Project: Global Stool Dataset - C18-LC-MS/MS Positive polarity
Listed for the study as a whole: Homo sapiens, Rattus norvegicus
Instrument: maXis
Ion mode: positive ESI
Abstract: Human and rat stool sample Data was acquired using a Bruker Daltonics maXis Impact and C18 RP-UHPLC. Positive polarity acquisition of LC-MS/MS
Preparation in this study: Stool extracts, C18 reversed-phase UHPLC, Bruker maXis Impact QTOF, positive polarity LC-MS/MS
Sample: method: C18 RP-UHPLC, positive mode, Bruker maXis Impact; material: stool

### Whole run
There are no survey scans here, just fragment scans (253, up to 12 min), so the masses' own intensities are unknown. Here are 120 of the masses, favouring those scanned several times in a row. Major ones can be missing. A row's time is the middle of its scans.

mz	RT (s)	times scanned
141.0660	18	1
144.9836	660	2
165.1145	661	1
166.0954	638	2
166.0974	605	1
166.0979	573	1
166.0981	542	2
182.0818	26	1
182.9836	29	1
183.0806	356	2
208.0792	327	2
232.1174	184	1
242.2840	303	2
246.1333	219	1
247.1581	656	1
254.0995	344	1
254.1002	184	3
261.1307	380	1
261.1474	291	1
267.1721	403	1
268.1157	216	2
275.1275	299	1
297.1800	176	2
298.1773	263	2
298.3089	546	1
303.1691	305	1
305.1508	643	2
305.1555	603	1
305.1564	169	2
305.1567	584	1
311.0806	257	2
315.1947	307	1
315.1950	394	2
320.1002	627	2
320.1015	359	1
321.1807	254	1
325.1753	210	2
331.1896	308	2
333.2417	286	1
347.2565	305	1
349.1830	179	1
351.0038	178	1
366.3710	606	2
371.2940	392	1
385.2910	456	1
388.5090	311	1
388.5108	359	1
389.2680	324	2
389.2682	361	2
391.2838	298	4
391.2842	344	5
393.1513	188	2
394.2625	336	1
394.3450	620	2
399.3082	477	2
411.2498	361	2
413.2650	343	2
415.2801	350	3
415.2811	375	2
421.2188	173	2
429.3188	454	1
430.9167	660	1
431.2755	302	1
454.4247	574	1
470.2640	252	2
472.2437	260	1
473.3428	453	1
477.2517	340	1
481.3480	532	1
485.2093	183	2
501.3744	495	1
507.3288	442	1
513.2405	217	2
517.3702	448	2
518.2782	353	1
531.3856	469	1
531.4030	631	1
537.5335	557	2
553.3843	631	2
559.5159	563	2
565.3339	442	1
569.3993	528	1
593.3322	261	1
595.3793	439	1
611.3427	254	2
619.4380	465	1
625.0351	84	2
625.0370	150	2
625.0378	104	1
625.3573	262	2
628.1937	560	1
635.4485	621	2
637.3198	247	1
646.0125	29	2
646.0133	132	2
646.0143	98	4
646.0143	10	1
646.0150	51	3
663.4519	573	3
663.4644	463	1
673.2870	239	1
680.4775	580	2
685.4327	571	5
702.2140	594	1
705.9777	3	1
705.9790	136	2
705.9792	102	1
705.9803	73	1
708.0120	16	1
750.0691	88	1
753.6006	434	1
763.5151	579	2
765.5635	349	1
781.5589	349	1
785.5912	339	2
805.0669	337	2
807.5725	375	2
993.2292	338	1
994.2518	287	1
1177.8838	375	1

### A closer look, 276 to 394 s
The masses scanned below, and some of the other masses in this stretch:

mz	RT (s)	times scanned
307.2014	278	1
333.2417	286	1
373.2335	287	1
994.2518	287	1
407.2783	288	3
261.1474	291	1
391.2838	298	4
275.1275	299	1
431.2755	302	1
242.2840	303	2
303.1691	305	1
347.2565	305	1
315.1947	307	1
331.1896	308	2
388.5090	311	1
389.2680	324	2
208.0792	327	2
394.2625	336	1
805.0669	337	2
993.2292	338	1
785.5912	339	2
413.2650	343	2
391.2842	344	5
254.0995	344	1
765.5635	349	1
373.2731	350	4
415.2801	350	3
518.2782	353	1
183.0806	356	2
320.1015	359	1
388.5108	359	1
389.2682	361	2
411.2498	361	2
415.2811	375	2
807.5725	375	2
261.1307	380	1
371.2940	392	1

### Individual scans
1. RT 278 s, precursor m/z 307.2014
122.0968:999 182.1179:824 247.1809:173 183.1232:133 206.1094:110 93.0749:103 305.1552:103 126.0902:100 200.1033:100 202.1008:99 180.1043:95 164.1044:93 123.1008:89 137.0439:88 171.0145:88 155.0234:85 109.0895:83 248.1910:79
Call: Best ion formula, uncertain: C17H27N2O3+.
Fragment ions:
122.0968 = C8H12N+ (loss of C9H15NO3)
126.0902 = C7H12NO+ (loss of C10H15NO2)
182.1179 = C10H16NO2+ (loss of C7H11NO)
247.1809 = C15H23N2O+ (loss of C2H4O2)

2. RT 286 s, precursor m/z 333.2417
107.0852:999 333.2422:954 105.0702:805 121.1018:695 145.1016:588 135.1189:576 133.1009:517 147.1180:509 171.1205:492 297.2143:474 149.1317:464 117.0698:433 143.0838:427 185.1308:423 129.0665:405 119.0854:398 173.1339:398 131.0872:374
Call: The ion is C21H33O3+. Class: Steroids and steroid derivatives.
Structure candidates for C21H32O3 [M+H]+, most likely first:
5beta-dihydrodeoxycorticosterone, CC12CCC(=O)CC1CCC1C2CCC2(C)C(C(=O)CO)CCC12 (0.07)
Alfaxalone, CC(=O)C1CCC2C3CCC4CC(O)CCC4(C)C3C(=O)CC12C (0.06)
17alpha-hydroxypregnenolone, CC(=O)C1(O)CCC2C3CC=C4CC(O)CCC4(C)C3CCC21C (0.03)
none of these (0.84)
Fragment ions:
105.0702 = C8H9+
107.0852 = C8H11+
117.0698 = C9H9+
119.0854 = C9H11+
121.1018 = C9H13+
133.1009 = C10H13+
145.1016 = C11H13+ (loss of C10H20O3)
149.1317 = C11H17+ (loss of C10H16O3)
185.1308 = C14H17+ (loss of C7H16O3)
333.2422 = C21H33O3+ precursor

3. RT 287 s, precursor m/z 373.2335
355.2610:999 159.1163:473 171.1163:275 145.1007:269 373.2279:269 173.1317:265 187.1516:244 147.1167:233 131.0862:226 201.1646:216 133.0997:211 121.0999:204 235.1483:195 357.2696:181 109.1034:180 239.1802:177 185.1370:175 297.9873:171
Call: Best ion formula, uncertain: C18H33N2O6+. This spectrum alone may not be enough to confirm it.

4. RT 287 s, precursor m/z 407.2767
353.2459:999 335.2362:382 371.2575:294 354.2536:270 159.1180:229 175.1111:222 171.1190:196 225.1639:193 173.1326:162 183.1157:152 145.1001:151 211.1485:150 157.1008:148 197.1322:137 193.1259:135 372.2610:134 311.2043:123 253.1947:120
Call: The ion is C24H39O5+. Class: Steroids and steroid derivatives.
Fragment ions:
145.1001 = C11H13+
157.1008 = C12H13+
173.1326 = C13H17+
175.1111 = C12H15O+
183.1157 = C14H15+
197.1322 = C15H17+
211.1485 = C16H19+
335.2362 = C24H31O+
353.2459 = C24H33O2+ (loss of 3 H2O)
371.2575 = C24H35O3+ (loss of 2 H2O)

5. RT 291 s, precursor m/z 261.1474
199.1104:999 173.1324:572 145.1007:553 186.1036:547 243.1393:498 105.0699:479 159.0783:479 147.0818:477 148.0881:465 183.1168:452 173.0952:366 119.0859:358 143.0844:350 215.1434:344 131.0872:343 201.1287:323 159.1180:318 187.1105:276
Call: The ion is C16H21O3+. A better scan would help confirm this.
Fragment ions:
105.0699 = C8H9+ (loss of C8H12O3)
119.0859 = C9H11+ (loss of C7H10O3)
143.0844 = C11H11+ (loss of C5H10O3)
145.1007 = C11H13+ (loss of C5H8O3)
173.0952 = C12H13O+ (loss of C4H8O2)
173.1324 = C13H17+ (loss of C3H4O3)
183.1168 = C14H15+ (loss of C2H6O3)
187.1105 = C13H15O+ (loss of C3H6O2)
199.1104 = C14H15O+ (loss of C2H6O2)
215.1434 = C15H19O+ (loss of CH2O2)
243.1393 = C16H19O2+ (loss of H2O)

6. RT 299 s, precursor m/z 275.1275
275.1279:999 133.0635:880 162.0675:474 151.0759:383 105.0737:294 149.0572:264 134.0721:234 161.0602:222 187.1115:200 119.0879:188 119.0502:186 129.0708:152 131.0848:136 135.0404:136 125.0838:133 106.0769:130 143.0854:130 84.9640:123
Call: The ion is C16H19O4+.
Fragment ions:
129.0708 = C10H9+ (loss of C6H10O4)
131.0848 = C10H11+ (loss of C6H8O4)
133.0635 = C9H9O+ (loss of C7H10O3)
143.0854 = C11H11+ (loss of C5H8O4)
151.0759 = C9H11O2+ (loss of C7H8O2)
161.0602 = C10H9O2+ (loss of C6H10O2)
187.1115 = C13H15O+ (loss of C3H4O3)
275.1279 = C16H19O4+ precursor

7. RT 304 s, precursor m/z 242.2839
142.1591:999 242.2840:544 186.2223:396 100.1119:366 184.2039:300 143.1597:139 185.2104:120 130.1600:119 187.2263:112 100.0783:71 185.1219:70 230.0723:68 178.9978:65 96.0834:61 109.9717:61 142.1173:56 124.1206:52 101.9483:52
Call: The ion is C16H36N+. A better scan would help confirm this.
Fragment ions:
100.1119 = C6H14N+ (loss of C10H22)
130.1600 = C8H20N+ (loss of C8H16)
142.1591 = C9H20N+ (loss of C7H16)
186.2223 = C12H28N+ (loss of C4H8)
242.2840 = C16H36N+ precursor

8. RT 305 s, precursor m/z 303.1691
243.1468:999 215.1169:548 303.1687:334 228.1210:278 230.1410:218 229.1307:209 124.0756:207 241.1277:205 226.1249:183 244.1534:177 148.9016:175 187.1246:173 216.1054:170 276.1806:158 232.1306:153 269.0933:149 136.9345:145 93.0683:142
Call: Best ion formula, uncertain: C17H23N2O3+. A better scan would help confirm this. Some main peaks are unassigned, so the spectrum may be mixed.

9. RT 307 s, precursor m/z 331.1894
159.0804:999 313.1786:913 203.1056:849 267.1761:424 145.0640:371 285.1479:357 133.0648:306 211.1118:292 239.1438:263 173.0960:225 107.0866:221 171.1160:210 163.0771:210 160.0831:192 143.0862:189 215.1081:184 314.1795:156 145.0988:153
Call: Likely 15-Hydroxy-7-oxodehydroabietic acid, CC(C)(O)c1ccc2c(c1)C(=O)CC1C(C)(C(=O)O)CCCC21C or a close isomer (C20H26O4, [M+H]+). Class: Prenol lipids.
Structure candidates for C20H26O4 [M+H]+, most likely first:
15-Hydroxy-7-oxodehydroabietic acid, CC(C)(O)c1ccc2c(c1)C(=O)CC1C(C)(C(=O)O)CCCC21C (0.46)
CC(CO)c1ccc2c(c1)C(=O)CC1C(C)(C(=O)O)CCCC21C (in silico) (0.03)
none of these (0.51)
Fragment ions:
107.0866 = C8H11+
133.0648 = C9H9O+ (loss of C11H18O3)
143.0862 = C11H11+ (loss of C9H16O4)
145.0640 = C10H9O+ (loss of C10H18O3)
159.0804 = C11H11O+ (loss of C9H16O3)
171.1160 = C13H15+ (loss of C7H12O4)
173.0960 = C12H13O+ (loss of C8H14O3)
203.1056 = C13H15O2+ (loss of C7H12O2)
211.1118 = C15H15O+ (loss of C5H12O3)
239.1438 = C17H19O+ (loss of C3H8O3)
285.1479 = C18H21O3+ (loss of C2H6O)
313.1786 = C20H25O3+ (loss of H2O)

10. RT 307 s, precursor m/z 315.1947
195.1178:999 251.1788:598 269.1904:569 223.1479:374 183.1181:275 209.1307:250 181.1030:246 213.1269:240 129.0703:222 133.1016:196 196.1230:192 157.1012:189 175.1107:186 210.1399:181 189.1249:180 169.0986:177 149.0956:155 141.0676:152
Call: The ion is C20H27O3+.
Fragment ions:
129.0703 = C10H9+ (loss of C10H18O3)
133.1016 = C10H13+ (loss of C10H14O3)
149.0956 = C10H13O+ (loss of C10H14O2)
157.1012 = C12H13+ (loss of C8H14O3)
175.1107 = C12H15O+ (loss of C8H12O2)
195.1178 = C15H15+ (loss of C5H12O3)
209.1307 = C16H17+ (loss of C4H10O3)
213.1269 = C15H17O+ (loss of C5H10O2)
223.1479 = C17H19+ (loss of C3H8O3)
251.1788 = C19H23+ (loss of CH2O2 + H2O)
269.1904 = C19H25O+ (loss of CH2O2)

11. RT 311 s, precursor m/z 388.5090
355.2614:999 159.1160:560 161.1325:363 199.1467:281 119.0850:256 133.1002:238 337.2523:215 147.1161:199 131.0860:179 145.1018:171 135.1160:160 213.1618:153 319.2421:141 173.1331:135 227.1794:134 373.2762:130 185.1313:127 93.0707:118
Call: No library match. Formula: undetermined. Fragments with one fitting formula: 173.1331 C13H17+, 161.1325 C12H17+, 145.1018 C11H13+, 131.0860 C10H11+, 119.0850 C9H11+, 93.0707 C7H9+.

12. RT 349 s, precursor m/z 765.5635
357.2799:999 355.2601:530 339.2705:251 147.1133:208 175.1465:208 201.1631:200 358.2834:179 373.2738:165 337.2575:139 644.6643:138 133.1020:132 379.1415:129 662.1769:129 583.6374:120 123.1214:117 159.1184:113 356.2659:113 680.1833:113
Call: Best ion formula, uncertain: C48H77O7+. This spectrum alone may not be enough to confirm it.
Structure candidates, most likely first:
CC(CCC(=O)OC1CCC2(C)C(C1)CC(O)C1C2CCC2(C)C(C(C)CCC(=O)O)CCC12)C1CCC2C3C(=O)CC4CC(O)CCC4(C)C3CCC12C as [M+H]+ (0.15)
CC(CCC(=O)O)C1CCC2C3C(O)CC4CC(OC(=O)CCC(C)C5CCC6C7C(O)CC8CC(O)CCC8(C)C7CC(O)C56C)CCC4(C)C3CCC12C as [M+H-H2O]+ (0.05)
CC(CCC(=O)OC1CCC2(C)C(CCC3C2CC(O)C2(C)C(C(C)CCC(=O)O)CCC32)C1)C1CCC2C3CCC4CC(O)CCC4(C)C3CC(=O)C12C as [M+H]+ (0.03)
none of these (0.77)
Fragment ions:
133.1020 = C10H13+
175.1465 = C13H19+
201.1631 = C15H21+
337.2575 = C17H37O6+
355.2601 = C24H35O2+
357.2799 = C24H37O2+
373.2738 = C24H37O3+

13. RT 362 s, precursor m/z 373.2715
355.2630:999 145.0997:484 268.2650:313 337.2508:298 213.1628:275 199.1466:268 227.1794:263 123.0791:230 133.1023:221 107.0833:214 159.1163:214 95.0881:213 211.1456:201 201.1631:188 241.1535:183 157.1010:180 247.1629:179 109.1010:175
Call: [M+H-2H2O]+ of C24H40O5: cholic acid, CC(CCC(=O)O)C1CCC2C3C(O)CC4CC(O)CCC4(C)C3CC(O)C12C, or an isomer much like it. Class: Steroids and steroid derivatives.
Structure candidates for C24H40O5 [M+H-2H2O]+, most likely first:
cholic acid, CC(CCC(=O)O)C1CCC2C3C(O)CC4CC(O)CCC4(C)C3CC(O)C12C (0.20)
CC(CCC(=O)O)C1CC2C3C(O)CC4CC(O)CCC4(C)C3CC(O)C2(C)C1 (0.05)
Cygnocholic acid, CC(CCC(=O)O)C1CC(O)C2C3C(O)CC4CC(O)CCC4(C)C3CCC12C (0.04)
3a,7a,14a-(OH)3-5b-cholanic acid, CC(CCC(=O)O)C1CCC2(O)C3C(O)CC4CC(O)CCC4(C)C3CCC12C (0.04)
CC(CCC(=O)O)C1CCC2C3CCC4(O)CC(O)CCC4(C)C3CC(O)C12C (0.04)
none of these (0.63)
Fragment ions:
109.1010 = C8H13+
123.0791 = C8H11O+
145.0997 = C11H13+
157.1010 = C12H13+
159.1163 = C12H15+
199.1466 = C15H19+ (loss of C9H18O3)
201.1631 = C15H21+ (loss of C9H16O3)
213.1628 = C16H21+ (loss of C8H16O3)
227.1794 = C17H23+ (loss of C7H14O3)
337.2508 = C24H33O+ (loss of 2 H2O)
355.2630 = C24H35O2+ (loss of H2O)

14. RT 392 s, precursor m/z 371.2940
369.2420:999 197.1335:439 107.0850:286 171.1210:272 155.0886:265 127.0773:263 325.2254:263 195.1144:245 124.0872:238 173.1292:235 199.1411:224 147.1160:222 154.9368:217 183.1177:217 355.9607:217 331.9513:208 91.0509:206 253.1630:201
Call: Best ion formula, uncertain: C25H39O2+. Some main peaks are unassigned, so the spectrum may be mixed.

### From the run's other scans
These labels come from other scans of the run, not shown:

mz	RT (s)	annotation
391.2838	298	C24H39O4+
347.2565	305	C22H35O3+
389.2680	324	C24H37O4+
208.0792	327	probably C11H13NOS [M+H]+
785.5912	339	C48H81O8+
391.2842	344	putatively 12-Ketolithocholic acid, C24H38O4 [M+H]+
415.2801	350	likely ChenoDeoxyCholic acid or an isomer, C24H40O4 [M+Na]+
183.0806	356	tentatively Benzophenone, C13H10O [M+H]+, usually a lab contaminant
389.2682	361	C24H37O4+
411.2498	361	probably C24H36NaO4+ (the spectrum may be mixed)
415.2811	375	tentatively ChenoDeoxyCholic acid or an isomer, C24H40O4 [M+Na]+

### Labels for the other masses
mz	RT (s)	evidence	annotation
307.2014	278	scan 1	tentatively C17H27N2O3+
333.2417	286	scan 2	C21H33O3+
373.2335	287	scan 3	tentatively C18H33N2O6+
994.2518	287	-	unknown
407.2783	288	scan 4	C24H39O5+
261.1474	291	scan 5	probably C16H21O3+
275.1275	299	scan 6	C16H19O4+
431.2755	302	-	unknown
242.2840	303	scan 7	probably C16H36N+
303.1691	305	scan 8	tentatively C17H23N2O3+ (the spectrum may be mixed)
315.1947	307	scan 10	C20H27O3+
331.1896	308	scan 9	likely 15-Hydroxy-7-oxodehydroabietic acid or an isomer, C20H26O4 [M+H]+
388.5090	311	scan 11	unknown
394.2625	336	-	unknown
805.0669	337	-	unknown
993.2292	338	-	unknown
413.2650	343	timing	probably [M+Na]+ of the molecule that gives 391.2842 (putatively 12-Ketolithocholic acid)
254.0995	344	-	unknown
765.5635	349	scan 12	tentatively C48H77O7+
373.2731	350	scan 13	cholic acid or an isomer, C24H40O5 [M+H-2H2O]+
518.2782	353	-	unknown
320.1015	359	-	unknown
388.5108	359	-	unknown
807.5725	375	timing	probably [2M+Na]+ of the molecule that gives 415.2811 (tentatively ChenoDeoxyCholic acid or an isomer)
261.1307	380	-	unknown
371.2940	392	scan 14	tentatively C25H39O2+ (the spectrum may be mixed)

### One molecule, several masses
- At 344 s, 2 masses probably come from one molecule, putatively 12-Ketolithocholic acid (C24H38O4): 391.2842 [M+H]+ and 413.2650 [M+Na]+.
- At 375 s, 2 masses probably come from one molecule, tentatively ChenoDeoxyCholic acid or an isomer (C24H40O4): 415.2811 [M+Na]+ and 807.5725 [2M+Na]+.